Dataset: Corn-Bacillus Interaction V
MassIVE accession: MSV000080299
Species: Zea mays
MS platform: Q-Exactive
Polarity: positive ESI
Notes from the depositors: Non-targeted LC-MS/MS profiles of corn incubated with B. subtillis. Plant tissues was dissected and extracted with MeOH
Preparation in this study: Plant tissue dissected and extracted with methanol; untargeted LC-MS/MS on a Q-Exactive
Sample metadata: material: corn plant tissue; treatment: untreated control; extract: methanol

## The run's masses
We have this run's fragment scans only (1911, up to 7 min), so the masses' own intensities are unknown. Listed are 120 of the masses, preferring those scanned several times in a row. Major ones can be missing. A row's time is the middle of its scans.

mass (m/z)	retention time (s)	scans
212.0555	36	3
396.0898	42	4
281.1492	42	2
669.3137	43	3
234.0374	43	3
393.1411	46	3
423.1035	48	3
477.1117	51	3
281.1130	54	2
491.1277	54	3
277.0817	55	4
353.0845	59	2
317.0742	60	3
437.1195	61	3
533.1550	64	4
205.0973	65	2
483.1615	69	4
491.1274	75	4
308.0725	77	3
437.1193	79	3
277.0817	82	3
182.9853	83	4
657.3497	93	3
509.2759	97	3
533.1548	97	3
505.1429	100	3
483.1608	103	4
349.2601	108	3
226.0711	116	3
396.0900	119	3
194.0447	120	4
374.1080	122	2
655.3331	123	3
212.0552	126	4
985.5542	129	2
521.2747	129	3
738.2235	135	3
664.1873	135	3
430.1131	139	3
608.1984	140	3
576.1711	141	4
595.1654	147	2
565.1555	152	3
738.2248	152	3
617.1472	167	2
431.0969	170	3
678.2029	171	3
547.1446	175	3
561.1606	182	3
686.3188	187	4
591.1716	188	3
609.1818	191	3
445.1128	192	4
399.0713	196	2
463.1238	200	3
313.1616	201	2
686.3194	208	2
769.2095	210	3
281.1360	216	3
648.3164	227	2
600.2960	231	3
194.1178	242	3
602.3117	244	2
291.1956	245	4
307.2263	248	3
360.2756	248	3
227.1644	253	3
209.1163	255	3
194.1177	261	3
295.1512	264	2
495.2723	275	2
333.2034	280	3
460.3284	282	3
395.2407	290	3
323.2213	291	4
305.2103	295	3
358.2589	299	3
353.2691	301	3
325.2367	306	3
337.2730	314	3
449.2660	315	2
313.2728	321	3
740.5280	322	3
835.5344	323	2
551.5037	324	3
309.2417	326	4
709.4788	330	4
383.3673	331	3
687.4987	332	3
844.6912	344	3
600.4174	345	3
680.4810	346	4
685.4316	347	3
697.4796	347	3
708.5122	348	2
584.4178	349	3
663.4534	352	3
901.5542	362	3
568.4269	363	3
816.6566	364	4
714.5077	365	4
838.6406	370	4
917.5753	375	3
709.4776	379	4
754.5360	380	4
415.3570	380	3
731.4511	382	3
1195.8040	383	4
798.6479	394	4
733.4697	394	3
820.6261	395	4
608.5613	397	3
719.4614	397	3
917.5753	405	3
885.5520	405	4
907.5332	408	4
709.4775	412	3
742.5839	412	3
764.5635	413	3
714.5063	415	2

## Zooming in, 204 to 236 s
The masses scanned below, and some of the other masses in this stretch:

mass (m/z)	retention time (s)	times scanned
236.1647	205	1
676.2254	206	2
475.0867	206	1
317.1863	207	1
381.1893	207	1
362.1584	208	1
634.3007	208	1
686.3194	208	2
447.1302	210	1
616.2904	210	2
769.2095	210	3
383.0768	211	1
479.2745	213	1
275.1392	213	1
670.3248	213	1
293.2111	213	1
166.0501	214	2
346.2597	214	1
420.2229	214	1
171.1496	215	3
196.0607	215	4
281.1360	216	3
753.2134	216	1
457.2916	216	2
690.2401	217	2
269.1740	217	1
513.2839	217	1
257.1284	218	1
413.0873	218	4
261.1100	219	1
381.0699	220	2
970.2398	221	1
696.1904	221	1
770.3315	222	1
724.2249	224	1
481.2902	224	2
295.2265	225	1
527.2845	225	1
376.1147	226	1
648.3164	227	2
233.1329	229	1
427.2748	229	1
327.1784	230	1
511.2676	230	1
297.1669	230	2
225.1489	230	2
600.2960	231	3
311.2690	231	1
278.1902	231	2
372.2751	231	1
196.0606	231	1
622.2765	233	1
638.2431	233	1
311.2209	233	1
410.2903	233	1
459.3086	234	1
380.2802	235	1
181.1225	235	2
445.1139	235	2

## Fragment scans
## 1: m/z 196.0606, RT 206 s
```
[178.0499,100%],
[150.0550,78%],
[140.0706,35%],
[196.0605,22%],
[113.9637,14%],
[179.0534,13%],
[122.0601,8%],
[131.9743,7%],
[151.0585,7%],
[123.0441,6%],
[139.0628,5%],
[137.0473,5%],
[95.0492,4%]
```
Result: Ion formula C9H10NO4+; adduct and structure open. Confidence 1.00.
Assigned peaks:
  m/z 196.0605 precursor
  m/z 178.0499 C9H8NO3+ (H2O lost)
  m/z 150.0550 C8H8NO2+ (CH2O2 lost)
  m/z 140.0706 C7H10NO2+ (C2O2 lost)
  m/z 123.0441 C7H7O2+ (C2H3NO2 lost)
  m/z 122.0601 C7H8NO+ (C2H2O3 lost)
  m/z 95.0492 C6H7O+

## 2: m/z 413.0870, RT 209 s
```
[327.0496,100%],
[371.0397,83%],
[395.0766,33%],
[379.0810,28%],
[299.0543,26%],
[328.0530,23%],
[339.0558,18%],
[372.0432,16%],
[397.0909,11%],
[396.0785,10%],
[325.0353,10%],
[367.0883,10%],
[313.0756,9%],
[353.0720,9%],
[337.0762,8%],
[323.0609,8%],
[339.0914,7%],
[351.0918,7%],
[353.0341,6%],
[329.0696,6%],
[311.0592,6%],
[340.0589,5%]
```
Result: Ion C21H17O9+, likely [M+H]+ of C21H16O9; structure open. Confidence 0.77.
Assigned peaks:
  m/z 395.0766 C21H15O8+ (H2O lost)
  m/z 371.0397 C18H11O9+ (C3H6 lost)
  m/z 327.0496 C17H11O7+ (C4H6O2 lost)
  m/z 325.0353 C17H9O7+ (C4H8O2 lost)
  m/z 299.0543 C16H11O6+

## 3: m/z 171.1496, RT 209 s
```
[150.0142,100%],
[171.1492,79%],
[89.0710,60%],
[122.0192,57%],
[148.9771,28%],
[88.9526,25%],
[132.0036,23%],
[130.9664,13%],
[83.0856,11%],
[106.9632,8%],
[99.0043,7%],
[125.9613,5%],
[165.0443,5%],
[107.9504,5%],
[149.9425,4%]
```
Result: Ion formula probably C9H19N2O+. The call may need more than this one scan. Much of the strong signal is not assigned to this ion.

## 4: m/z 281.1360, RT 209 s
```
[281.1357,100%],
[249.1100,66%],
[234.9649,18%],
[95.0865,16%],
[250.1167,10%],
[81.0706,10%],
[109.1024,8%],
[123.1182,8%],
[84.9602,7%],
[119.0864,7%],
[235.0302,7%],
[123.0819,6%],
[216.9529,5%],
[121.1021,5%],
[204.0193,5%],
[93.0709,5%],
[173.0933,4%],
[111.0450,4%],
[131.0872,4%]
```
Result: Ion C13H22NaO5+, likely [M+Na]+ of C13H22O5; structure open. Confidence 0.85.
Assigned peaks:
  m/z 281.1357 precursor
  m/z 249.1100 C12H18NaO4+ (CH4O lost)
  m/z 173.0933 C10H14NaO+
  m/z 121.1021 C9H13+
  m/z 119.0864 C9H11+
  m/z 111.0450 C6H7O2+
  m/z 95.0865 C7H11+
  m/z 93.0709 C7H9+
  m/z 81.0706 C6H9+

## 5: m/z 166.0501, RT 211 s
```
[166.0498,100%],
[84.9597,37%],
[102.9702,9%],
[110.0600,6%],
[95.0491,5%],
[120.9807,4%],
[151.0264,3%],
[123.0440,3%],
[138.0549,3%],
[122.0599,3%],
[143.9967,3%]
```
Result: Reads as calcium adduct ion (CaC2H12N3O3+). Confidence 0.59.

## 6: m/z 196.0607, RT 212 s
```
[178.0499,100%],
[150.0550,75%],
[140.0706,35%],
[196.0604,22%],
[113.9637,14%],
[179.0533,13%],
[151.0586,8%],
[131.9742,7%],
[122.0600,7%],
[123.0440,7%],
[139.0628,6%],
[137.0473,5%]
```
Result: Ion C9H10NO4+, likely [M+H]+ of C9H9NO4; structure open. Confidence 0.98.
Possible structures for C9H9NO4 [M+H]+ (probability):
  2-Hydroxy-7-methoxy-2H-1,4-benzoxazin-3(4H)-one, COc1ccc2c(c1)OC(O)C(=O)N2 (42%)
  something else (58%)
Assigned peaks:
  m/z 196.0604 precursor
  m/z 178.0499 C9H8NO3+ (H2O lost)
  m/z 150.0550 C8H8NO2+ (CH2O2 lost)
  m/z 140.0706 C7H10NO2+ (C2O2 lost)
  m/z 123.0440 C7H7O2+ (C2H3NO2 lost)
  m/z 122.0600 C7H8NO+ (C2H2O3 lost)

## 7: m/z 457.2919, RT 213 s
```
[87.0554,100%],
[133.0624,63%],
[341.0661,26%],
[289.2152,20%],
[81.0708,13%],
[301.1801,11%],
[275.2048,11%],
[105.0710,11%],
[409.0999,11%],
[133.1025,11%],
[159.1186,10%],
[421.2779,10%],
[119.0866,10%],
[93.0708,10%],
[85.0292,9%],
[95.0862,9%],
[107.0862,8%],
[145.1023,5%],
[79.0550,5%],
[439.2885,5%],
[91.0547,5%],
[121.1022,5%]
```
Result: Fragments with one fitting formula: 107.0862 C8H11+, 95.0862 C7H11+, 87.0554 C3H7N2O+, 85.0292 C4H5O2+, 79.0550 C6H7+.

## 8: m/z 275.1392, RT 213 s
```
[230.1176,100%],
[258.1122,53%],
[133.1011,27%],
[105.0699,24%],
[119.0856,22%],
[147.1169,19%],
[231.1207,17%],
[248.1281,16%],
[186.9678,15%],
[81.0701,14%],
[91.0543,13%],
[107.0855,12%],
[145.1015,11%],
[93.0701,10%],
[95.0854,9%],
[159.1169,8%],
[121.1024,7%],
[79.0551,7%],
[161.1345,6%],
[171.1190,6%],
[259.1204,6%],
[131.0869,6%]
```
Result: Ion formula probably C15H19N2O3+. Confidence 0.63.
Assigned peaks:
  m/z 258.1122 C15H16NO3+ (NH3 lost)
  m/z 248.1281 C14H18NO3+ (HCN lost)
  m/z 230.1176 C14H16NO2+ (CH3NO lost)
  m/z 159.1169 C12H15+
  m/z 147.1169 C11H15+
  m/z 145.1015 C11H13+
  m/z 133.1011 C10H13+
  m/z 119.0856 C9H11+
  m/z 107.0855 C8H11+
  m/z 105.0699 C8H9+
  m/z 95.0854 C7H11+
  m/z 93.0701 C7H9+
  m/z 91.0543 C7H7+
  m/z 81.0701 C6H9+
  m/z 79.0551 C6H7+

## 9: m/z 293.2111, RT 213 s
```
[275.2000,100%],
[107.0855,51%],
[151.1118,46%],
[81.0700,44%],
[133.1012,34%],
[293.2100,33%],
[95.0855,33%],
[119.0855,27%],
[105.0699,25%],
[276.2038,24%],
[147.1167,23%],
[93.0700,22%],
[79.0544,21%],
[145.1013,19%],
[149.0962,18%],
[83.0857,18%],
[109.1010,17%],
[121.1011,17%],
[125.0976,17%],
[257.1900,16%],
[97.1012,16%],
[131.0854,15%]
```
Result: Ion formula C18H29O3+; adduct and structure open. Confidence 0.99.
Assigned peaks:
  m/z 293.2100 precursor
  m/z 275.2000 C18H27O2+ (H2O lost)
  m/z 257.1900 C18H25O+ (2 H2O lost)
  m/z 151.1118 C10H15O+
  m/z 149.0962 C10H13O+
  m/z 147.1167 C11H15+
  m/z 145.1013 C11H13+
  m/z 133.1012 C10H13+
  m/z 131.0854 C10H11+
  m/z 121.1011 C9H13+
  m/z 119.0855 C9H11+
  m/z 109.1010 C8H13+
  m/z 107.0855 C8H11+
  m/z 105.0699 C8H9+
  m/z 97.1012 C7H13+
  m/z 95.0855 C7H11+
  m/z 93.0700 C7H9+
  m/z 83.0857 C6H11+
  m/z 81.0700 C6H9+
  m/z 79.0544 C6H7+

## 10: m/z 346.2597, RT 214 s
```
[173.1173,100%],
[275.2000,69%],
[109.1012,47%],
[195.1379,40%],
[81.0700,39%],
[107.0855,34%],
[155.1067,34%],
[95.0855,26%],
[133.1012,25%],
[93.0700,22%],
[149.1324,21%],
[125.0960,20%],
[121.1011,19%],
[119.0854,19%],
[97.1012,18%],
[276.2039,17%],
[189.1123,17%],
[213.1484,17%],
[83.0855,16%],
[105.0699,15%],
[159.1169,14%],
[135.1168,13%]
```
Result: Ion C18H36NO5+, likely [M+NH4]+ of C18H32O5; structure open. Confidence 0.98. Class: Fatty Acyls.
Assigned peaks:
  m/z 275.2000 C18H27O2+
  m/z 213.1484 C12H21O3+
  m/z 189.1123 C9H17O4+
  m/z 173.1173 C9H17O3+
  m/z 159.1169 C12H15+
  m/z 155.1067 C9H15O2+
  m/z 149.1324 C11H17+
  m/z 135.1168 C10H15+
  m/z 133.1012 C10H13+
  m/z 125.0960 C8H13O+
  m/z 121.1011 C9H13+
  m/z 119.0854 C9H11+
  m/z 109.1012 C8H13+
  m/z 107.0855 C8H11+
  m/z 105.0699 C8H9+
  m/z 97.1012 C7H13+
  m/z 95.0855 C7H11+
  m/z 93.0700 C7H9+
  m/z 83.0855 C6H11+
  m/z 81.0700 C6H9+

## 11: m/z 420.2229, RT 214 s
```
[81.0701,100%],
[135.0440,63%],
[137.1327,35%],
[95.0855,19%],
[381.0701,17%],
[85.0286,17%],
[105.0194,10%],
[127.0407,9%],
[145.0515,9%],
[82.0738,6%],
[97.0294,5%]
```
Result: Ion C19H34NO9+, likely [M+NH4]+ of C19H30O9; structure open. Confidence 0.94.
Possible structures for C19H30O9 [M+NH4]+ (probability):
  C=CC(C)(CCC=C(C)C)OC1OC(COC(=O)CC(=O)O)C(O)C(O)C1O (44%)
  CC(C)=CCCC(C)=CCOC1OC(COC(=O)CC(=O)O)C(O)C(O)C1O (33%)
  something else (23%)
Assigned peaks:
  m/z 137.1327 C10H17+
  m/z 135.0440 C8H7O2+
  m/z 95.0855 C7H11+
  m/z 85.0286 C4H5O2+
  m/z 81.0701 C6H9+

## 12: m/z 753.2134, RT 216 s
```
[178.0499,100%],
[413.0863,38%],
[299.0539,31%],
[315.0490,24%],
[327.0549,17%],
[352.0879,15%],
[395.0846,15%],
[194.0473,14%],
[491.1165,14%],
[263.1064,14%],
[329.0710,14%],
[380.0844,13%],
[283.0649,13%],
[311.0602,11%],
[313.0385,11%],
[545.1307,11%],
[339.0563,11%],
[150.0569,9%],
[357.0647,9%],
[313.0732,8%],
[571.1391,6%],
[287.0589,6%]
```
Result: Formula candidates: C36H37N2O16+ 0.18.

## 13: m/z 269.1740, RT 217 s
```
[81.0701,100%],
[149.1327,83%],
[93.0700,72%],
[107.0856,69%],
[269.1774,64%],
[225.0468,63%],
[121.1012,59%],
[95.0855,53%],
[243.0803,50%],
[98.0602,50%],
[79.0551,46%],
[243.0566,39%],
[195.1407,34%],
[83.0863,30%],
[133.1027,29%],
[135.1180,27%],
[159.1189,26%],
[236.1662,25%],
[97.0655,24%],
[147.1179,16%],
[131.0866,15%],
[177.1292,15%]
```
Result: Ion formula C15H25O4+; adduct and structure open. Confidence 0.99.
Assigned peaks:
  m/z 269.1774 precursor
  m/z 149.1327 C11H17+
  m/z 121.1012 C9H13+
  m/z 107.0856 C8H11+
  m/z 97.0655 C6H9O+
  m/z 95.0855 C7H11+
  m/z 93.0700 C7H9+
  m/z 83.0863 C6H11+
  m/z 81.0701 C6H9+
  m/z 79.0551 C6H7+

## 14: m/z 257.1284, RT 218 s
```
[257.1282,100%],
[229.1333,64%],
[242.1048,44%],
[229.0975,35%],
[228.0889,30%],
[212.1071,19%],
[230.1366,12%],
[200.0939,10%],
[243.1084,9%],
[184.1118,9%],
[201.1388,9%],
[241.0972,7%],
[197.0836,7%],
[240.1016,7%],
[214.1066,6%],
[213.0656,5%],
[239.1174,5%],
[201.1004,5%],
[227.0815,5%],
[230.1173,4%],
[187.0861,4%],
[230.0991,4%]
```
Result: Ion formula C15H17N2O2+; adduct and structure open. Confidence 1.00.
Assigned peaks:
  m/z 257.1282 precursor
  m/z 242.1048 C14H14N2O2+•
  m/z 241.0972 C14H13N2O2+ (CH4 lost)
  m/z 240.1016 C15H14NO2+ (NH3 lost)
  m/z 239.1174 C15H15N2O+ (H2O lost)
  m/z 230.1173 C14H16NO2+ (HCN lost)
  m/z 229.1333 C14H17N2O+ (CO lost)
  m/z 229.0975 C13H13N2O2+ (C2H4 lost)
  m/z 228.0889 C13H12N2O2+•
  m/z 227.0815 C13H11N2O2+ (C2H6 lost)
  m/z 213.0656 C12H9N2O2+ (C3H8 lost)
  m/z 212.1071 C14H14NO+ (CH3NO lost)
  m/z 201.1388 C13H17N2+ (C2O2 lost)
  m/z 200.0939 C12H12N2O+•
  m/z 197.0836 C13H11NO+•
  m/z 187.0861 C11H11N2O+ (C4H6O lost)
  m/z 184.1118 C13H14N+ (C2H3NO2 lost)

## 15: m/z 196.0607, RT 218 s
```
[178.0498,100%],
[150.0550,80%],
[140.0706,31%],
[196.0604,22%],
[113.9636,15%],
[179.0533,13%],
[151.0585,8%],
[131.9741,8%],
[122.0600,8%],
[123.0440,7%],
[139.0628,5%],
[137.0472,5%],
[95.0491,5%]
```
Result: Ion formula C9H10NO4+; adduct and structure open. Confidence 1.00.
Assigned peaks:
  m/z 196.0604 precursor
  m/z 178.0498 C9H8NO3+ (H2O lost)
  m/z 150.0550 C8H8NO2+ (CH2O2 lost)
  m/z 140.0706 C7H10NO2+ (C2O2 lost)
  m/z 123.0440 C7H7O2+ (C2H3NO2 lost)
  m/z 122.0600 C7H8NO+ (C2H2O3 lost)
  m/z 95.0491 C6H7O+

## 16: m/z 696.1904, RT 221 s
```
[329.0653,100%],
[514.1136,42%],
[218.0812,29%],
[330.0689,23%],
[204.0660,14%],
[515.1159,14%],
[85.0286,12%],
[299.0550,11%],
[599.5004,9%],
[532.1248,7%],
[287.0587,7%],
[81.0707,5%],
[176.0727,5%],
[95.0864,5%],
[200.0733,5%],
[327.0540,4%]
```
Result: Fragments with one fitting formula: 85.0286 C4H5O2+, 81.0707 C6H9+. Formula candidates: C34H34NO15+ 0.29.

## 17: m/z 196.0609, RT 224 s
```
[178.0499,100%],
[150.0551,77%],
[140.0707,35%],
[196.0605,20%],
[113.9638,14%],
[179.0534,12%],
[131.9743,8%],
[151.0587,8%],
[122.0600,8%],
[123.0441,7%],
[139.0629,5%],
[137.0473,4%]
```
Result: Ion formula C9H10NO4+; adduct and structure open. Confidence 1.00.
Assigned peaks:
  m/z 196.0605 precursor
  m/z 178.0499 C9H8NO3+ (H2O lost)
  m/z 150.0551 C8H8NO2+ (CH2O2 lost)
  m/z 140.0707 C7H10NO2+ (C2O2 lost)
  m/z 123.0441 C7H7O2+ (C2H3NO2 lost)
  m/z 122.0600 C7H8NO+ (C2H2O3 lost)

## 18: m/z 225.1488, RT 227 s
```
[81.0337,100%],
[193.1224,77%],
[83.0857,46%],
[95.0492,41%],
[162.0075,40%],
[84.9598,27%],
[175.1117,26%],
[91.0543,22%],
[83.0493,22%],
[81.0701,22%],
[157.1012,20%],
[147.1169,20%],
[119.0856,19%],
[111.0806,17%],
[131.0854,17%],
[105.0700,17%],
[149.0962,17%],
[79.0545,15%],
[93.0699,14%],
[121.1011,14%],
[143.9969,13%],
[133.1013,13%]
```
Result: Ion C13H21O3+, likely [M+H]+ of C13H20O3; structure open. Confidence 0.99.
Possible structures for C13H20O3 [M+H]+ (probability):
  methyl 8-(furan-2-yl)octanoate, COC(=O)CCCCCCCc1ccco1 (35%)
  something else (65%)
Assigned peaks:
  m/z 193.1224 C12H17O2+ (CH4O lost)
  m/z 175.1117 C12H15O+
  m/z 157.1012 C12H13+
  m/z 149.0962 C10H13O+ (C3H8O2 lost)
  m/z 147.1169 C11H15+ (C2H6O3 lost)
  m/z 133.1013 C10H13+ (C3H8O3 lost)
  m/z 131.0854 C10H11+
  m/z 121.1011 C9H13+
  m/z 119.0856 C9H11+
  m/z 111.0806 C7H11O+
  m/z 105.0700 C8H9+
  m/z 95.0492 C6H7O+
  m/z 93.0699 C7H9+
  m/z 91.0543 C7H7+
  m/z 83.0857 C6H11+
  m/z 83.0493 C5H7O+
  m/z 81.0701 C6H9+
  m/z 81.0337 C5H5O+
  m/z 79.0545 C6H7+

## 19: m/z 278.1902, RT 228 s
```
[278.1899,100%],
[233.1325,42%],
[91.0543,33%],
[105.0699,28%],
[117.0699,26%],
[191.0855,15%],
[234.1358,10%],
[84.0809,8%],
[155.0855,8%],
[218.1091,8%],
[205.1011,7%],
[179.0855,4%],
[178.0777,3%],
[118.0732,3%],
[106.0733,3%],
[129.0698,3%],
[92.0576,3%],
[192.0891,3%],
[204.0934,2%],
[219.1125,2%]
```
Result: [M+H]+ of Amitriptyline (C20H23N); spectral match. CN(C)CCC=C1c2ccccc2CCc2ccccc21. Belongs to Dibenzocycloheptenes.
Assigned peaks:
  m/z 278.1899 precursor
  m/z 233.1325 C18H17+ (C2H7N lost)
  m/z 218.1091 C17H14+•
  m/z 205.1011 C16H13+ (C4H11N lost)
  m/z 191.0855 C15H11+ (C5H13N lost)
  m/z 179.0855 C14H11+ (C6H13N lost)
  m/z 155.0855 C12H11+
  m/z 129.0698 C10H9+
  m/z 117.0699 C9H9+
  m/z 105.0699 C8H9+
  m/z 91.0543 C7H7+ benzyl/tropylium
  m/z 84.0809 C5H10N+

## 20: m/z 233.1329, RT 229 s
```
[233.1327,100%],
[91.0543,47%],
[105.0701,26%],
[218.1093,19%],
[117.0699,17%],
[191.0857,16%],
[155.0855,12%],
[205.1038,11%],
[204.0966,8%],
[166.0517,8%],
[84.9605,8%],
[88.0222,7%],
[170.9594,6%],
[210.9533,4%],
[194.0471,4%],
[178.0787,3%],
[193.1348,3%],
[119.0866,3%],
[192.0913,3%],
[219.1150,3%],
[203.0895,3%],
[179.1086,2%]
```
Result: Ion formula C18H17+; adduct and structure open. Confidence 1.00.
Possible structures (probability):
  C=CC=C1c2ccccc2CCc2ccccc21 as [M+H]+ (11%)
  OCCC=C1c2ccccc2CCc2ccccc21 as [M+H-H2O]+ (3%)
  something else (86%)
Assigned peaks:
  m/z 233.1327 precursor
  m/z 218.1093 C17H14+•
  m/z 191.0857 C15H11+ (C3H6 lost)
  m/z 155.0855 C12H11+ (C6H6 lost)
  m/z 117.0699 C9H9+
  m/z 105.0701 C8H9+
  m/z 91.0543 C7H7+

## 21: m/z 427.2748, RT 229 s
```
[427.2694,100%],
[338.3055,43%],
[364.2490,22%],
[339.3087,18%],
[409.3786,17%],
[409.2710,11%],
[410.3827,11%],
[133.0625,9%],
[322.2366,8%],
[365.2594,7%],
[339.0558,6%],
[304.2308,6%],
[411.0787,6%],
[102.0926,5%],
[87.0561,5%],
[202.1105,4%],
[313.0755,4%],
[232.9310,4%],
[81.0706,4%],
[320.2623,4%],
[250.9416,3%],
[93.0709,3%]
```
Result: Fragments with one fitting formula: 87.0561 C3H7N2O+, 81.0706 C6H9+.

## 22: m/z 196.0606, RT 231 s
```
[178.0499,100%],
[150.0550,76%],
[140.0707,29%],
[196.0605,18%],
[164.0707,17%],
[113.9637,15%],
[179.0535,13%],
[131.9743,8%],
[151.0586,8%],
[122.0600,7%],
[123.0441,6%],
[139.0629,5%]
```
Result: Ion C9H10NO4+, likely [M+H]+ of C9H9NO4; structure open. Confidence 0.98.
Possible structures for C9H9NO4 [M+H]+ (probability):
  2-Hydroxy-7-methoxy-2H-1,4-benzoxazin-3(4H)-one, COc1ccc2c(c1)OC(O)C(=O)N2 (42%)
  something else (58%)
Assigned peaks:
  m/z 196.0605 precursor
  m/z 178.0499 C9H8NO3+ (H2O lost)
  m/z 150.0550 C8H8NO2+ (CH2O2 lost)
  m/z 140.0707 C7H10NO2+ (C2O2 lost)
  m/z 123.0441 C7H7O2+ (C2H3NO2 lost)
  m/z 122.0600 C7H8NO+ (C2H2O3 lost)

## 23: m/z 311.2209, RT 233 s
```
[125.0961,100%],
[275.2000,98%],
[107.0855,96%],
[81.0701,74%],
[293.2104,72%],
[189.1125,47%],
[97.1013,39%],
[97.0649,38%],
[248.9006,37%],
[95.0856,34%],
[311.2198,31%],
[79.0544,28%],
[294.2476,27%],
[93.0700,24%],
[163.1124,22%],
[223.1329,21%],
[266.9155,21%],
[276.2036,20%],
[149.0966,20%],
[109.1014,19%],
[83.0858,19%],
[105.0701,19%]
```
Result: Ion formula C18H31O4+; adduct and structure open. Confidence 1.00. Class: Fatty Acyls.
Assigned peaks:
  m/z 311.2198 precursor
  m/z 293.2104 C18H29O3+ (H2O lost)
  m/z 275.2000 C18H27O2+ (2 H2O lost)
  m/z 223.1329 C13H19O3+ (C5H12O lost)
  m/z 189.1125 C9H17O4+
  m/z 163.1124 C11H15O+
  m/z 149.0966 C10H13O+
  m/z 125.0961 C8H13O+
  m/z 109.1014 C8H13+
  m/z 107.0855 C8H11+
  m/z 105.0701 C8H9+
  m/z 97.1013 C7H13+
  m/z 97.0649 C6H9O+
  m/z 95.0856 C7H11+
  m/z 93.0700 C7H9+
  m/z 83.0858 C6H11+
  m/z 81.0701 C6H9+
  m/z 79.0544 C6H7+

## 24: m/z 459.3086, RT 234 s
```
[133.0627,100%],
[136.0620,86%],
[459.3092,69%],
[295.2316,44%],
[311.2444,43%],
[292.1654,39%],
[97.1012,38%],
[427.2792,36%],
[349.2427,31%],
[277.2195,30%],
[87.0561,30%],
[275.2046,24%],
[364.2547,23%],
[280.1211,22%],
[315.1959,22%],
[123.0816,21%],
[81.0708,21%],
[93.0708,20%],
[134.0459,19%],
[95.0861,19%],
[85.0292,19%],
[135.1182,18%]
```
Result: Fragments with one fitting formula: 97.1012 C7H13+, 95.0861 C7H11+, 87.0561 C3H7N2O+, 85.0292 C4H5O2+, 81.0708 C6H9+.

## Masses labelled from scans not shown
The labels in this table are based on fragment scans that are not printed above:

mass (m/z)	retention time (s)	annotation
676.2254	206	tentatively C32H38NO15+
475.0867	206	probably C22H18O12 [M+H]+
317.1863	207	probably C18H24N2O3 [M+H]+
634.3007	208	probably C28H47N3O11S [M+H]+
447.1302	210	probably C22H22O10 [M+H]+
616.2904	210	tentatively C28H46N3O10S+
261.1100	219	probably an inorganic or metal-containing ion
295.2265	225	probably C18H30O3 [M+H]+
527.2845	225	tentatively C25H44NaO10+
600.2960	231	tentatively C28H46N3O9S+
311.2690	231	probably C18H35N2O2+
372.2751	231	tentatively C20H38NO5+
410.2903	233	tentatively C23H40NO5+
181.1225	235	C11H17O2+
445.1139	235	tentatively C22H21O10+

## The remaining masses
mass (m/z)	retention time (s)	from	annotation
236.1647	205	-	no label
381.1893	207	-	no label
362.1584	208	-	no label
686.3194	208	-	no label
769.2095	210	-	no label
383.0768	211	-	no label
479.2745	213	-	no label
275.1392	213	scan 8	tentatively C15H19N2O3+
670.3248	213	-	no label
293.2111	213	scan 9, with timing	probably [M+H-2H2O]+ of the molecule that gives 346.2597 (C18H32O5)
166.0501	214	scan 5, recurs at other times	probably a calcium adduct ion (perhaps background, or a peak's tail)
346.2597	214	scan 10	probably C18H32O5 [M+NH4]+
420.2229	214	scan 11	probably C19H30O9 [M+NH4]+
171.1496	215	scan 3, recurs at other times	tentatively C9H19N2O+ (the spectrum may be mixed) (perhaps background, or a peak's tail)
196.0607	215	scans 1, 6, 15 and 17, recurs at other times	probably C9H9NO4 [M+H]+ (perhaps background, or a peak's tail)
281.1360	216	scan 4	probably C13H22O5 [M+Na]+
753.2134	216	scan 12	no label
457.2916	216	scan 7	no label
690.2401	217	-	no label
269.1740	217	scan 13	C15H25O4+
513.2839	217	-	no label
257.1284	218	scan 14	C15H17N2O2+
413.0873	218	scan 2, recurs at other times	probably C21H16O9 [M+H]+ (perhaps background, or a peak's tail)
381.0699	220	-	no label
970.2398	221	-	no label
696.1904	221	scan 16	no label
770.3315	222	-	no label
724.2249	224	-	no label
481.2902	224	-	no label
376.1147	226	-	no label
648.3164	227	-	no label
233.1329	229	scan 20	C18H17+
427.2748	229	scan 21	no label
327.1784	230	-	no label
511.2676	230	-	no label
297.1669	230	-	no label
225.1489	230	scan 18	probably C13H20O3 [M+H]+
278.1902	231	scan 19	putatively Amitriptyline, C20H23N [M+H]+
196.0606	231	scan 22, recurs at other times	probably C9H9NO4 [M+H]+ (perhaps background, or a peak's tail)
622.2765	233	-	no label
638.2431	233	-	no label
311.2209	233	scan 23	C18H31O4+
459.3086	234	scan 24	no label
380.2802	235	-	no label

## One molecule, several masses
- At 214 s, 2 masses probably come from one molecule, C18H32O5: 346.2597 [M+NH4]+ and 293.2111 [M+H-2H2O]+.